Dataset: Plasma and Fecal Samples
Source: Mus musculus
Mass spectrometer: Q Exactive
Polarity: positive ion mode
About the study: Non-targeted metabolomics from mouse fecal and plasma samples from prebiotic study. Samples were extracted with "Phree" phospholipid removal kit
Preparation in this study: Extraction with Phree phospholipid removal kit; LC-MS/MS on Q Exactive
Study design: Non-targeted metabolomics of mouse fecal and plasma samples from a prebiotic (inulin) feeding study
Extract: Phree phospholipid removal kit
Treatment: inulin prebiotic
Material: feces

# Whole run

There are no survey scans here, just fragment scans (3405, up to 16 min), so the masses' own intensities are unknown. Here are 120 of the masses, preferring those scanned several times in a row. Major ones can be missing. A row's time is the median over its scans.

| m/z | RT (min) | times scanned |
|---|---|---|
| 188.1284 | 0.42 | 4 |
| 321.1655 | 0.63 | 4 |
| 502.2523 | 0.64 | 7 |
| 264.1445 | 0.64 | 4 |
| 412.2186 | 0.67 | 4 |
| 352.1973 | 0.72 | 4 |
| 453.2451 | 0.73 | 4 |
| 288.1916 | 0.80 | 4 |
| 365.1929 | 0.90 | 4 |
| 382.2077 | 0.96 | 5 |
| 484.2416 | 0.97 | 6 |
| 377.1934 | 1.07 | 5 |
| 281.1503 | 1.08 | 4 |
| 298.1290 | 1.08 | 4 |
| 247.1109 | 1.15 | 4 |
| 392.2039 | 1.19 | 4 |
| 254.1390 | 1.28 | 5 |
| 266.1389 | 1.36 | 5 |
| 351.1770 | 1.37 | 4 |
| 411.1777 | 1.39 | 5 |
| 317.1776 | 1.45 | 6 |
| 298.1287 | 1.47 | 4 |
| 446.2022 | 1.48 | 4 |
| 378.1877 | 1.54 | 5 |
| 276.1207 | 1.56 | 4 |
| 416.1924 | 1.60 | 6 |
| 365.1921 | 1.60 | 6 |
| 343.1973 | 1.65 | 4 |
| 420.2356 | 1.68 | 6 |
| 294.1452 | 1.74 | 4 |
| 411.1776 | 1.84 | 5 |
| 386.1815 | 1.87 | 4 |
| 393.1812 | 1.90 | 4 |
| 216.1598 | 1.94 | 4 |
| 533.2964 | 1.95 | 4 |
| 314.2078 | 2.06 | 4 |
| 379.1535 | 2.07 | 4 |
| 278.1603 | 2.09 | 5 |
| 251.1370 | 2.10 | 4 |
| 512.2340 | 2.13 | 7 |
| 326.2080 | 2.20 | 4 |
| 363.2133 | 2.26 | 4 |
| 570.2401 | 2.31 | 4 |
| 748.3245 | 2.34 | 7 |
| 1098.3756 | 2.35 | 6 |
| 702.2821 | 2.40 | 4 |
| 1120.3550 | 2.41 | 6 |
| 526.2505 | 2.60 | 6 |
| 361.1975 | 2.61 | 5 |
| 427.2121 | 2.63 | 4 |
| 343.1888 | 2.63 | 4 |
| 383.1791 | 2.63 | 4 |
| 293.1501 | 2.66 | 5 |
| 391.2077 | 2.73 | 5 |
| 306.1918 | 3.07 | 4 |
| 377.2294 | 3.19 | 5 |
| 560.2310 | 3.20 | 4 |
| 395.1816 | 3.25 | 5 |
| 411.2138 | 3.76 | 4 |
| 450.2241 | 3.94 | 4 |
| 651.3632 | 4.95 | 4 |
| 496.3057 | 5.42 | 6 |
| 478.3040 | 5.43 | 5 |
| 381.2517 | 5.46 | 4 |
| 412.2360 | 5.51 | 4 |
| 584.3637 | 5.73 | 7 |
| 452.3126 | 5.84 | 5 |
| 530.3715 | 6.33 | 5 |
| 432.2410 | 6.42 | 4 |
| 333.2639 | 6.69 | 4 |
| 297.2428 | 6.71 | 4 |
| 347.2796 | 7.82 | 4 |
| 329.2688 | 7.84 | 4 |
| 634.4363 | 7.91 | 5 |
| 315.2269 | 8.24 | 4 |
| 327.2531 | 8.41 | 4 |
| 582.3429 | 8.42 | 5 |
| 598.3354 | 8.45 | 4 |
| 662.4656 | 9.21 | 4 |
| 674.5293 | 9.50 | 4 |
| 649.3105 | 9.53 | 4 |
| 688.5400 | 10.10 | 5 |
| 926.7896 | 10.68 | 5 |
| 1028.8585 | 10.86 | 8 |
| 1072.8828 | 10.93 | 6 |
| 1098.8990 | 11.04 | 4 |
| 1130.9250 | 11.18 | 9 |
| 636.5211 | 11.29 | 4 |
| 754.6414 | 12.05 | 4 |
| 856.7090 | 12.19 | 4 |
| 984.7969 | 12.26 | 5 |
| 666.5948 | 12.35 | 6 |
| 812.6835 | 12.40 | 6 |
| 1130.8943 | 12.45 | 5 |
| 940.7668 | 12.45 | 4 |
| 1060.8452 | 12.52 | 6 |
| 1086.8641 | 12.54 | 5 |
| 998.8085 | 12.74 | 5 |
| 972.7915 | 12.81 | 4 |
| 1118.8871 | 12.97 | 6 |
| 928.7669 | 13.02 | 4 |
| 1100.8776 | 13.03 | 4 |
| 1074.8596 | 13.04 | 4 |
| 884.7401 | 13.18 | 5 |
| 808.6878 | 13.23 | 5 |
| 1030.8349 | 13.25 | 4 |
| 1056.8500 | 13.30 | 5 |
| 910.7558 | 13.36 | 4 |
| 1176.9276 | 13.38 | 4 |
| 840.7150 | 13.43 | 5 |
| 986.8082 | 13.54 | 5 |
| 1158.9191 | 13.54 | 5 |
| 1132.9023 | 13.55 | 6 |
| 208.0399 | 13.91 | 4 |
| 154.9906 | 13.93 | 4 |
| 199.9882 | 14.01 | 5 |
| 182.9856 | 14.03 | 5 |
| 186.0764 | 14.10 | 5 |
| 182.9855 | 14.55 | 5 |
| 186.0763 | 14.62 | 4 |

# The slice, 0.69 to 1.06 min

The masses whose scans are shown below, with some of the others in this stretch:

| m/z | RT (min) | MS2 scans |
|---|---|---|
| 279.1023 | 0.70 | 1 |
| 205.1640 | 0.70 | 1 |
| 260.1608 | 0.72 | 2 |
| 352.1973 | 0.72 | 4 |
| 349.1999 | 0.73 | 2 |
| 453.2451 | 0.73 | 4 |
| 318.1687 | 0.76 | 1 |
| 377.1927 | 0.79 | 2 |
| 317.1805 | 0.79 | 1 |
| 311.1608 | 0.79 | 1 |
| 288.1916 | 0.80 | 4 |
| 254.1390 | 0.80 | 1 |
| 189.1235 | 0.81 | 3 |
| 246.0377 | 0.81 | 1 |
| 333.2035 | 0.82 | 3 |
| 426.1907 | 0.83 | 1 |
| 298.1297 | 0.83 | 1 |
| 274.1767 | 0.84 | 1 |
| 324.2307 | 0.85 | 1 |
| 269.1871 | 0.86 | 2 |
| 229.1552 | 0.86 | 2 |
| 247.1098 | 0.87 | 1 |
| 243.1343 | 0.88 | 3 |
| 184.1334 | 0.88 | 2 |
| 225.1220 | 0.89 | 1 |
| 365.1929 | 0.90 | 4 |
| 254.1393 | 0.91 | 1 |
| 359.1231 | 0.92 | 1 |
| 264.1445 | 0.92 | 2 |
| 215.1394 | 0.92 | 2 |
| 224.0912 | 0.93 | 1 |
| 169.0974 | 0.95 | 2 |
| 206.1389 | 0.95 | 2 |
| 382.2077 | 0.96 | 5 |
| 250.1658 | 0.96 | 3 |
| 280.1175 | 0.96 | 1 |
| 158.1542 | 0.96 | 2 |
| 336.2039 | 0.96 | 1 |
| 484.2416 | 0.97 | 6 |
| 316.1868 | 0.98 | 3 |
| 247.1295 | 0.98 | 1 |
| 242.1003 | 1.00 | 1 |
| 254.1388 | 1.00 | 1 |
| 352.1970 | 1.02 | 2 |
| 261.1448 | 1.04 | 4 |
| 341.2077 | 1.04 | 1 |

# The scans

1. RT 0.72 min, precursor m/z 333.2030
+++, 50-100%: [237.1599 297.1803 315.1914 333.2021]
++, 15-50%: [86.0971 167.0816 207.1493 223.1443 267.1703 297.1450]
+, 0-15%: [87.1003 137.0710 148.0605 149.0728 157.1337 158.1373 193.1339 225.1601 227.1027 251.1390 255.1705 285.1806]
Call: Tentative composition C15H29N2O6+.
Assigned peaks:
333.2021: precursor
315.1914: C15H27N2O5+ (H2O lost)
297.1803: C15H25N2O4+ (2 H2O lost)
285.1806: C14H25N2O4+ (CH4O2 lost)
267.1703: C14H23N2O3+
255.1705: C13H23N2O3+ (C2H6O3 lost)
251.1390: C13H19N2O3+
237.1599: C13H21N2O2+
225.1601: C12H21N2O2+ (C3H8O4 lost)
223.1443: C12H19N2O2+
207.1493: C12H19N2O+
167.0816: C8H11N2O2+
157.1337: C8H17N2O+ (C7H12O5 lost)
148.0605: C5H10NO4+ (C10H19NO2 lost)
137.0710: C7H9N2O+
86.0971: C5H12N+

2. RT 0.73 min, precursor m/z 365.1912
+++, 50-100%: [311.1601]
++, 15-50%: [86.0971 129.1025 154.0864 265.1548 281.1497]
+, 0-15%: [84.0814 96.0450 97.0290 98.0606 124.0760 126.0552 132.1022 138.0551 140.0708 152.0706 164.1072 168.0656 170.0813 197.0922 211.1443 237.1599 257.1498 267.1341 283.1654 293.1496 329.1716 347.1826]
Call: C15H29N2O8+; most likely C15H28N2O8 as [M+H]+. No structure assigned.
Assigned peaks:
347.1826: C15H27N2O7+ (H2O lost)
329.1716: C15H25N2O6+ (2 H2O lost)
311.1601: C15H23N2O5+ (3 H2O lost)
293.1496: C15H21N2O4+
283.1654: C14H23N2O4+
281.1497: C14H21N2O4+
267.1341: C13H19N2O4+
265.1548: C14H21N2O3+
257.1498: C12H21N2O4+ (C3H8O4 lost)
237.1599: C13H21N2O2+
211.1443: C11H19N2O2+ (C4H10O6 lost)
197.0922: C9H13N2O3+
170.0813: C8H12NO3+ (C7H17NO5 lost)
168.0656: C8H10NO3+
164.1072: C10H14NO+
154.0864: C8H12NO2+
152.0706: C8H10NO2+
140.0708: C7H10NO2+
138.0551: C7H8NO2+
132.1022: C6H14NO2+
129.1025: C6H13N2O+
126.0552: C6H8NO2+
124.0760: C7H10NO+
98.0606: C5H8NO+
97.0290: C5H5O2+
96.0450: C5H6NO+
86.0971: C5H12N+
84.0814: C5H10N+

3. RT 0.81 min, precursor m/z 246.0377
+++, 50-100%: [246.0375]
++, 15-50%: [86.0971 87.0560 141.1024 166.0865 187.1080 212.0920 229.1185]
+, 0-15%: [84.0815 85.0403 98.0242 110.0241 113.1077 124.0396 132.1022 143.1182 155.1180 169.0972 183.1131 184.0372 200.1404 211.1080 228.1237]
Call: Tentative composition C10H9NNaO5+. Another ion of the same compound would help confirm this. Some main peaks are unassigned, so the spectrum may be mixed.

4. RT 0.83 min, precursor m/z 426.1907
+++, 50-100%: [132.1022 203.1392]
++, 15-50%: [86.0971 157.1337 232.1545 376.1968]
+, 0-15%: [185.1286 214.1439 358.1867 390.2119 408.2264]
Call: Low-mass fragments fit 132.1022 C6H14NO2+, 86.0971 C5H12N+. Often a marker: 86.0971 (leucine or isoleucine immonium); isomers are possible. No confident formula. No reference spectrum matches.

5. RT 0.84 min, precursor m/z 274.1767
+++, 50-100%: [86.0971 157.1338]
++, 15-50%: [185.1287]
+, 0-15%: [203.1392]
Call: C12H24N3O4+; most likely C12H23N3O4 as [M+H]+. No structure assigned. Likely class: Polypeptides.
Candidates for C12H23N3O4 [M+H]+, with the chance of each:
Ile-Ala-Ala, CCC(C)C(N)C(=O)NC(C)C(=O)NC(C)C(=O)O: 0.13
Leu-Ala-Ala, CC(C)CC(N)C(=O)NC(C)C(=O)NC(C)C(=O)O: 0.07
Ala-Ile-Ala, CCC(C)C(NC(=O)C(C)N)C(=O)NC(C)C(=O)O: 0.05
Ala-Leu-Ala, CC(C)CC(NC(=O)C(C)N)C(=O)NC(C)C(=O)O: 0.03
other: 0.72
Assigned peaks:
203.1392: C9H19N2O3+ (C3H5NO lost)
185.1287: C9H17N2O2+ (C3H7NO2 lost)
157.1338: C8H17N2O+ (C4H7NO3 lost)
86.0971: C5H12N+ (C7H12N2O4 lost)

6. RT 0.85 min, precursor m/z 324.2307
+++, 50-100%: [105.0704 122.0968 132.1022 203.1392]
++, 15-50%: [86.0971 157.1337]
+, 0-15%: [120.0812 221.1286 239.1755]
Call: Low-mass fragments fit 132.1022 C6H14NO2+, 122.0968 C8H12N+, 120.0812 C8H10N+, 105.0704 C8H9+, 86.0971 C5H12N+. Often a marker: 86.0971 (leucine or isoleucine immonium); isomers are possible. No confident formula. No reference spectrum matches.

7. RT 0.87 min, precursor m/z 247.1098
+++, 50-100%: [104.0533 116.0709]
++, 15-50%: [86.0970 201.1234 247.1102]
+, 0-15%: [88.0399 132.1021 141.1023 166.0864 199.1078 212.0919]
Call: Likely Methionylproline, CSCCC(N)C(=O)N1CCCC1C(=O)O or a close isomer (C10H18N2O3S, [M+H]+). Likely class: Carboxylic acids and derivatives.
Assigned peaks:
247.1102: precursor
201.1234: C9H17N2O3+ (CH2S lost)
199.1078: C9H15N2O3+ (CH4S lost)
166.0864: C9H12NO2+
141.1023: C7H13N2O+ (C3H6O2S lost)
132.1021: C6H14NO2+ (C4H5NOS lost)
116.0709: C5H10NO2+ (C5H9NOS lost)
104.0533: C4H10NS+ (C6H9NO3 lost)
88.0399: C3H6NO2+ (C7H13NOS lost)
86.0970: C5H12N+ (C5H7NO3S lost)

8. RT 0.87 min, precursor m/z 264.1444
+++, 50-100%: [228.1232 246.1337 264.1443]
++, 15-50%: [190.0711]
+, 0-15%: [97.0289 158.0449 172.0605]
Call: [M+H]+ of C11H21NO6; a weak lead is 3,4,5,6-tetrahydroxy-N-(3-methylbutyl)oxane-2-carboxamide, CC(C)CCNC(=O)C1OC(O)C(O)C(O)C1O or something close to it.
Assigned peaks:
264.1443: precursor
246.1337: C11H20NO5+ (H2O lost)
228.1232: C11H18NO4+ (2 H2O lost)
190.0711: C7H12NO5+ (C4H10O lost)
97.0289: C5H5O2+

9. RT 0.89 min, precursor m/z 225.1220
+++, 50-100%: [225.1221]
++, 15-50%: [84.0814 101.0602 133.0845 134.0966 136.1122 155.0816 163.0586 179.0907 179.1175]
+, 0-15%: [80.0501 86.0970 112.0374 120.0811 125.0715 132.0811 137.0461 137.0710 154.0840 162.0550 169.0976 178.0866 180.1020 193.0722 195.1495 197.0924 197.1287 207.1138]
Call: Tentative composition C9H18N2NaO3+.
Candidates for C9H18N2O3 [M+Na]+, with the chance of each:
Ala-Leu, CC(C)CC(NC(=O)C(C)N)C(=O)O: 0.07
Leu-ala, CC(C)CC(N)C(=O)NC(C)C(=O)O: 0.04
other: 0.89
Assigned peaks:
225.1221: precursor
169.0976: C8H13N2O2+
155.0816: C7H11N2O2+
154.0840: C6H13NNaO2+ (C3H5NO lost)
137.0710: C7H9N2O+
136.1122: C9H14N+
134.0966: C9H12N+
132.0811: C9H10N+
125.0715: C6H9N2O+
120.0811: C8H10N+
112.0374: C3H7NNaO2+ (C6H11NO lost)
101.0602: C5H9O2+ (C4H9N2NaO lost)
86.0970: C5H12N+ (C4H6NNaO3 lost)
84.0814: C5H10N+ (C4H8NNaO3 lost)
80.0501: C5H6N+

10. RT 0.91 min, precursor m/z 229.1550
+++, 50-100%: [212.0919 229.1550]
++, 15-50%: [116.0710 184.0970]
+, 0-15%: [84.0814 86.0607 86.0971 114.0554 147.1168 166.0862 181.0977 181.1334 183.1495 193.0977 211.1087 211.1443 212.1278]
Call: C11H21N2O3+; most likely C11H20N2O3 as [M+H]+. No structure assigned.

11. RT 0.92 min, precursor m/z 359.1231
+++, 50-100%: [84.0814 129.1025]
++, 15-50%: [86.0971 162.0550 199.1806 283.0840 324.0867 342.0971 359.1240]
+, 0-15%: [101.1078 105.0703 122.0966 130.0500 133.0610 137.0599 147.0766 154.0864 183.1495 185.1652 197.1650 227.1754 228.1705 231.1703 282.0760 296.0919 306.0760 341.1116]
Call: Tentative composition C18H19N2O6+.
Assigned peaks:
359.1240: precursor
342.0971: C18H16NO6+ (NH3 lost)
324.0867: C18H14NO5+ (H2O + NH3 lost)
306.0760: C18H12NO4+ (2 H2O + NH3 lost)
296.0919: C17H14NO4+ (CH5NO2 lost)
283.0840: C16H13NO4+•
282.0760: C16H12NO4+ (C2H7NO2 lost)
162.0550: C9H8NO2+ (C9H11NO4 lost)
154.0864: C8H12NO2+
147.0766: C5H11N2O3+
137.0599: C8H9O2+
133.0610: C4H9N2O3+
130.0500: C5H8NO3+
129.1025: C6H13N2O+
122.0966: C8H12N+
105.0703: C8H9+
86.0971: C5H12N+
84.0814: C5H10N+

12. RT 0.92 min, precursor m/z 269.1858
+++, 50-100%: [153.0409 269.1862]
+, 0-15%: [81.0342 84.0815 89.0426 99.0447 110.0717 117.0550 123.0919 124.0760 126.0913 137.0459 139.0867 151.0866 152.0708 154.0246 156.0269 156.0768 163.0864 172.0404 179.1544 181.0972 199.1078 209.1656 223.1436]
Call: Low-mass fragments fit 124.0760 C7H10NO+, 123.0919 C7H11N2+, 117.0550 C5H9O3+, 99.0447 C5H7O2+, 81.0342 C5H5O+. No confident formula. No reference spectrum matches.

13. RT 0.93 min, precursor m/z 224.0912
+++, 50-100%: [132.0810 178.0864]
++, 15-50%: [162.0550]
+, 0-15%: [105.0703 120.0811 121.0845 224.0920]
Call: Ion formula C11H14NO4+; adduct and structure open.
Assigned peaks:
224.0920: precursor
178.0864: C10H12NO2+ (CH2O2 lost)
162.0550: C9H8NO2+ (C2H6O2 lost)
132.0810: C9H10N+ (C2H4O4 lost)
120.0811: C8H10N+ (C3H4O4 lost)
105.0703: C8H9+ (C3H5NO4 lost)

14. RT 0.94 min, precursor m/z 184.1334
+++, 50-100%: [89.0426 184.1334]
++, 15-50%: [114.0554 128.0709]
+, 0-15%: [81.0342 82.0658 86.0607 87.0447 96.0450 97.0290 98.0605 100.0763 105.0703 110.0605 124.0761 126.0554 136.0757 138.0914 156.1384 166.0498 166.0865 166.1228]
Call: Ion formula C10H18NO2+; adduct and structure open.
Assigned peaks:
184.1334: precursor
166.1228: C10H16NO+ (H2O lost)
156.1384: C9H18NO+ (CO lost)
138.0914: C8H12NO+ (C2H6O lost)
136.0757: C8H10NO+
128.0709: C6H10NO2+ (C4H8 lost)
126.0554: C6H8NO2+ (C4H10 lost)
124.0761: C7H10NO+ (C3H8O lost)
114.0554: C5H8NO2+ (C5H10 lost)
110.0605: C6H8NO+ (C4H10O lost)
105.0703: C8H9+
100.0763: C5H10NO+ (C5H8O lost)
98.0605: C5H8NO+ (C5H10O lost)
97.0290: C5H5O2+ (C5H13N lost)
96.0450: C5H6NO+ (C5H12O lost)
87.0447: C4H7O2+ (C6H11N lost)
86.0607: C4H8NO+ (C6H10O lost)
82.0658: C5H8N+ (C5H10O2 lost)
81.0342: C5H5O+ (C5H13NO lost)

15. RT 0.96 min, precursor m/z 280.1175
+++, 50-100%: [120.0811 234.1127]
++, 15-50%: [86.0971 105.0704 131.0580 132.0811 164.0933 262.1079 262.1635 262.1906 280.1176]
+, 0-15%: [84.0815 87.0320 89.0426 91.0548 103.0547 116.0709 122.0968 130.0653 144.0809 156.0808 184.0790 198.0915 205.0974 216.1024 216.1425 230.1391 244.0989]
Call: Ion formula C14H18NO5+; adduct and structure open.
Assigned peaks:
280.1176: precursor
262.1079: C14H16NO4+ (H2O lost)
234.1127: C13H16NO3+ (CH2O2 lost)
216.1024: C13H14NO2+ (CH2O2 + H2O lost)
198.0915: C13H12NO+
156.0808: C11H10N+ (C3H8O5 lost)
144.0809: C10H10N+ (C4H8O5 lost)
132.0811: C9H10N+ (C5H8O5 lost)
130.0653: C9H8N+ (C5H10O5 lost)
122.0968: C8H12N+ (C6H6O5 lost)
120.0811: C8H10N+ (C6H8O5 lost)
116.0709: C5H10NO2+ (C9H8O3 lost)
105.0704: C8H9+ (C6H9NO5 lost)
103.0547: C8H7+ (C6H11NO5 lost)
91.0548: C7H7+ (C7H11NO5 lost)
86.0971: C5H12N+ (C9H6O5 lost)
84.0815: C5H10N+ (C9H8O5 lost)

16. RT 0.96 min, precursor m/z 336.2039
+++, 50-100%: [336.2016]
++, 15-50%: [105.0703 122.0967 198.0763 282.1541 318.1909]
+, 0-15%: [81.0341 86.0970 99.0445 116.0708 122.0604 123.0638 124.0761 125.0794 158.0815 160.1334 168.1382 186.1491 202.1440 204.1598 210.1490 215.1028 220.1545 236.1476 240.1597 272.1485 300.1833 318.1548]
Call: Mass differences fit 2 H2O to 300.1833. Low-mass fragments fit 158.0815 C7H12NO3+, 124.0761 C7H10NO+, 122.0967 C8H12N+, 122.0604 C7H8NO+, 116.0708 C5H10NO2+, 105.0703 C8H9+, 99.0445 C5H7O2+, 86.0970 C5H12N+, 81.0341 C5H5O+. No confident formula. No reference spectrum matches.

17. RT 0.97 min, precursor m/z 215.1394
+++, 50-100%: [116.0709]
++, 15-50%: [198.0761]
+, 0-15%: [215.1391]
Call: Tentative composition C10H19N2O3+. Likely class: Carboxylic acids and derivatives.
Assigned peaks:
215.1391: precursor
116.0709: C5H10NO2+ (C5H9NO lost)

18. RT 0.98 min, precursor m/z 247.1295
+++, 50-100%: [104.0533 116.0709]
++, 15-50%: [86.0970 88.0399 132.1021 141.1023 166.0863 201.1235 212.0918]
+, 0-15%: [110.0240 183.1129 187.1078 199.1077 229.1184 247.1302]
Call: [M+H]+ of C10H18N2O5; a weak lead is Asp-Ile, CCC(C)C(NC(=O)C(N)CC(=O)O)C(=O)O or something close to it.
Assigned peaks:
247.1302: precursor
229.1184: C10H17N2O4+ (H2O lost)
212.0918: C10H14NO4+ (H2O + NH3 lost)
201.1235: C9H17N2O3+ (CH2O2 lost)
199.1077: C9H15N2O3+ (CH4O2 lost)
187.1078: C8H15N2O3+ (C2H4O2 lost)
183.1129: C9H15N2O2+ (CH2O2 + H2O lost)
166.0863: C9H12NO2+
141.1023: C7H13N2O+ (C3H6O4 lost)
132.1021: C6H14NO2+ (C4H5NO3 lost)
116.0709: C5H10NO2+ (C5H9NO3 lost)
110.0240: C5H4NO2+
88.0399: C3H6NO2+ (C7H13NO3 lost)
86.0970: C5H12N+ (C5H7NO5 lost)

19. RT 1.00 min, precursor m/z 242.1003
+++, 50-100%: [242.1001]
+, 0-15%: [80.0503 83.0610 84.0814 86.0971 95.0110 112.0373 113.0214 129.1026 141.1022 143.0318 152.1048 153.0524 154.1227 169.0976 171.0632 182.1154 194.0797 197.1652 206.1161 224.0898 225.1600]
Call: [M+Na]+ of C9H17NO5, probably pantothenic acid, CC(C)(CO)C(O)C(=O)NCCC(=O)O.
Candidates for C9H17NO5 [M+Na]+, with the chance of each:
pantothenic acid, CC(C)(CO)C(O)C(=O)NCCC(=O)O: 0.81
other: 0.19
Assigned peaks:
242.1001: precursor
224.0898: C9H15NNaO4+ (H2O lost)
194.0797: C8H13NNaO3+ (CH4O2 lost)
171.0632: C6H12NaO4+ (C3H5NO lost)
153.0524: C6H10NaO3+ (C3H7NO2 lost)
152.1048: C7H15NNaO+ (C2H2O4 lost)
143.0318: C4H8NaO4+ (C5H9NO lost)
113.0214: C3H6NaO3+ (C6H11NO2 lost)
112.0373: C3H7NNaO2+ (C6H10O3 lost)
95.0110: C3H4NaO2+ (C6H13NO3 lost)
86.0971: C5H12N+ (C4H5NaO5 lost)
84.0814: C5H10N+ (C4H7NaO5 lost)
80.0503: C5H6N+

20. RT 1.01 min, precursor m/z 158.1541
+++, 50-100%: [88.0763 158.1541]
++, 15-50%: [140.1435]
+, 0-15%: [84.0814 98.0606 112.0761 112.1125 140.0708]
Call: C9H20NO+; most likely C9H19NO as [M+H]+. No structure assigned.
Candidates for C9H19NO [M+H]+, with the chance of each:
N-pentylbutanamide, CCCCCNC(=O)CCC: 0.10
other: 0.90
Assigned peaks:
158.1541: precursor
140.1435: C9H18N+ (H2O lost)
112.1125: C7H14N+ (C2H6O lost)
88.0763: C4H10NO+ (C5H10 lost)
84.0814: C5H10N+ (C4H10O lost)

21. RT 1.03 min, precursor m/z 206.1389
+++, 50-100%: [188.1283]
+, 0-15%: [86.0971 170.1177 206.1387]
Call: C9H20NO4+; most likely C9H19NO4 as [M+H]+. No structure assigned.
Candidates for C9H19NO4 [M+H]+, with the chance of each:
1-butylpiperidine-2,3,4,5-tetrol, CCCCN1CC(O)C(O)C(O)C1O: 0.14
other: 0.86
Assigned peaks:
206.1387: precursor
188.1283: C9H18NO3+ (H2O lost)
170.1177: C9H16NO2+ (2 H2O lost)
86.0971: C5H12N+ (C4H8O4 lost)

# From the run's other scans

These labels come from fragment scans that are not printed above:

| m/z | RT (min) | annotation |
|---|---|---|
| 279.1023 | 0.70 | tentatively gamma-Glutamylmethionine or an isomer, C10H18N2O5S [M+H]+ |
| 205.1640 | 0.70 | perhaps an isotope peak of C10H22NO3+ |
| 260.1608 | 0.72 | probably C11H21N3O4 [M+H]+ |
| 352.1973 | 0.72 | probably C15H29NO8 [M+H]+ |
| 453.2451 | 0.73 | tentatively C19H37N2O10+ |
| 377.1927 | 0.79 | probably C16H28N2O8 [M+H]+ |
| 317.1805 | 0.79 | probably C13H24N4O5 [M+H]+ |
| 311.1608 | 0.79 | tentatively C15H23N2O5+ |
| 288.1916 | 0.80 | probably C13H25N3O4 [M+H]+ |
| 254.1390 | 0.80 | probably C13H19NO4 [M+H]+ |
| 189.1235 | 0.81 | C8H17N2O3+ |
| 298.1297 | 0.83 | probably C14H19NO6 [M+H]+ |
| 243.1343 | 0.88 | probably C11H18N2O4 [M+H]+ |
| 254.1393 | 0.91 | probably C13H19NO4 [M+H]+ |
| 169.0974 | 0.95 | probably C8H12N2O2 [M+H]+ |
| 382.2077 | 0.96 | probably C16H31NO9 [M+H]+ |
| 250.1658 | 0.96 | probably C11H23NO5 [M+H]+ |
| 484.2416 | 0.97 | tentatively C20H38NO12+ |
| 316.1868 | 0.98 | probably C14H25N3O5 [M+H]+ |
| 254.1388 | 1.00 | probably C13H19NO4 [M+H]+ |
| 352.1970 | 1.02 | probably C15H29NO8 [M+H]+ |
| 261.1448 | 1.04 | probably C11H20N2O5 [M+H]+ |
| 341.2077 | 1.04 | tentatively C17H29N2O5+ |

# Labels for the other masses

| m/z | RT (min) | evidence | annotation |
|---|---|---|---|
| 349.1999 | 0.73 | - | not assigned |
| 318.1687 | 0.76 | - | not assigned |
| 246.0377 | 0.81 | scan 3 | tentatively C10H9NNaO5+ (the spectrum may be mixed) |
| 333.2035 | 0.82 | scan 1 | tentatively C15H29N2O6+ |
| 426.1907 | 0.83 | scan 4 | not assigned |
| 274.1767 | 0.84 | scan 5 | probably C12H23N3O4 [M+H]+ |
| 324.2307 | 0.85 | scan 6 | not assigned |
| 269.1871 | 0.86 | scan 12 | not assigned |
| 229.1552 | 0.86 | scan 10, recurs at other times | probably C11H20N2O3 [M+H]+ (perhaps background, or a peak's tail) |
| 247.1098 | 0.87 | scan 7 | likely Methionylproline or an isomer, C10H18N2O3S [M+H]+ |
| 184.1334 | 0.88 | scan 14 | C10H18NO2+ |
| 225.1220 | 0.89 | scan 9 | tentatively C9H18N2NaO3+ |
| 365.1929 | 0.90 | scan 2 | probably C15H28N2O8 [M+H]+ |
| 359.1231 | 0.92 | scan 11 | tentatively C18H19N2O6+ |
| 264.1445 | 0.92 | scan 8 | tentatively 3,4,5,6-tetrahydroxy-N-(3-methylbutyl)oxane-2-carboxamide or an isomer, C11H21NO6 [M+H]+ |
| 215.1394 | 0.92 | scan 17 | tentatively C10H19N2O3+ |
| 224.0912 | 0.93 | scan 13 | C11H14NO4+ |
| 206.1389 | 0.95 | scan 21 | probably C9H19NO4 [M+H]+ |
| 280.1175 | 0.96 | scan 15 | C14H18NO5+ |
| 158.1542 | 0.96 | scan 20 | probably C9H19NO [M+H]+ |
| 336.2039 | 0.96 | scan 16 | not assigned |
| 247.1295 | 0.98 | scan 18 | tentatively Asp-Ile or an isomer, C10H18N2O5 [M+H]+ |
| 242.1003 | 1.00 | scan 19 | likely pantothenic acid, C9H17NO5 [M+Na]+ |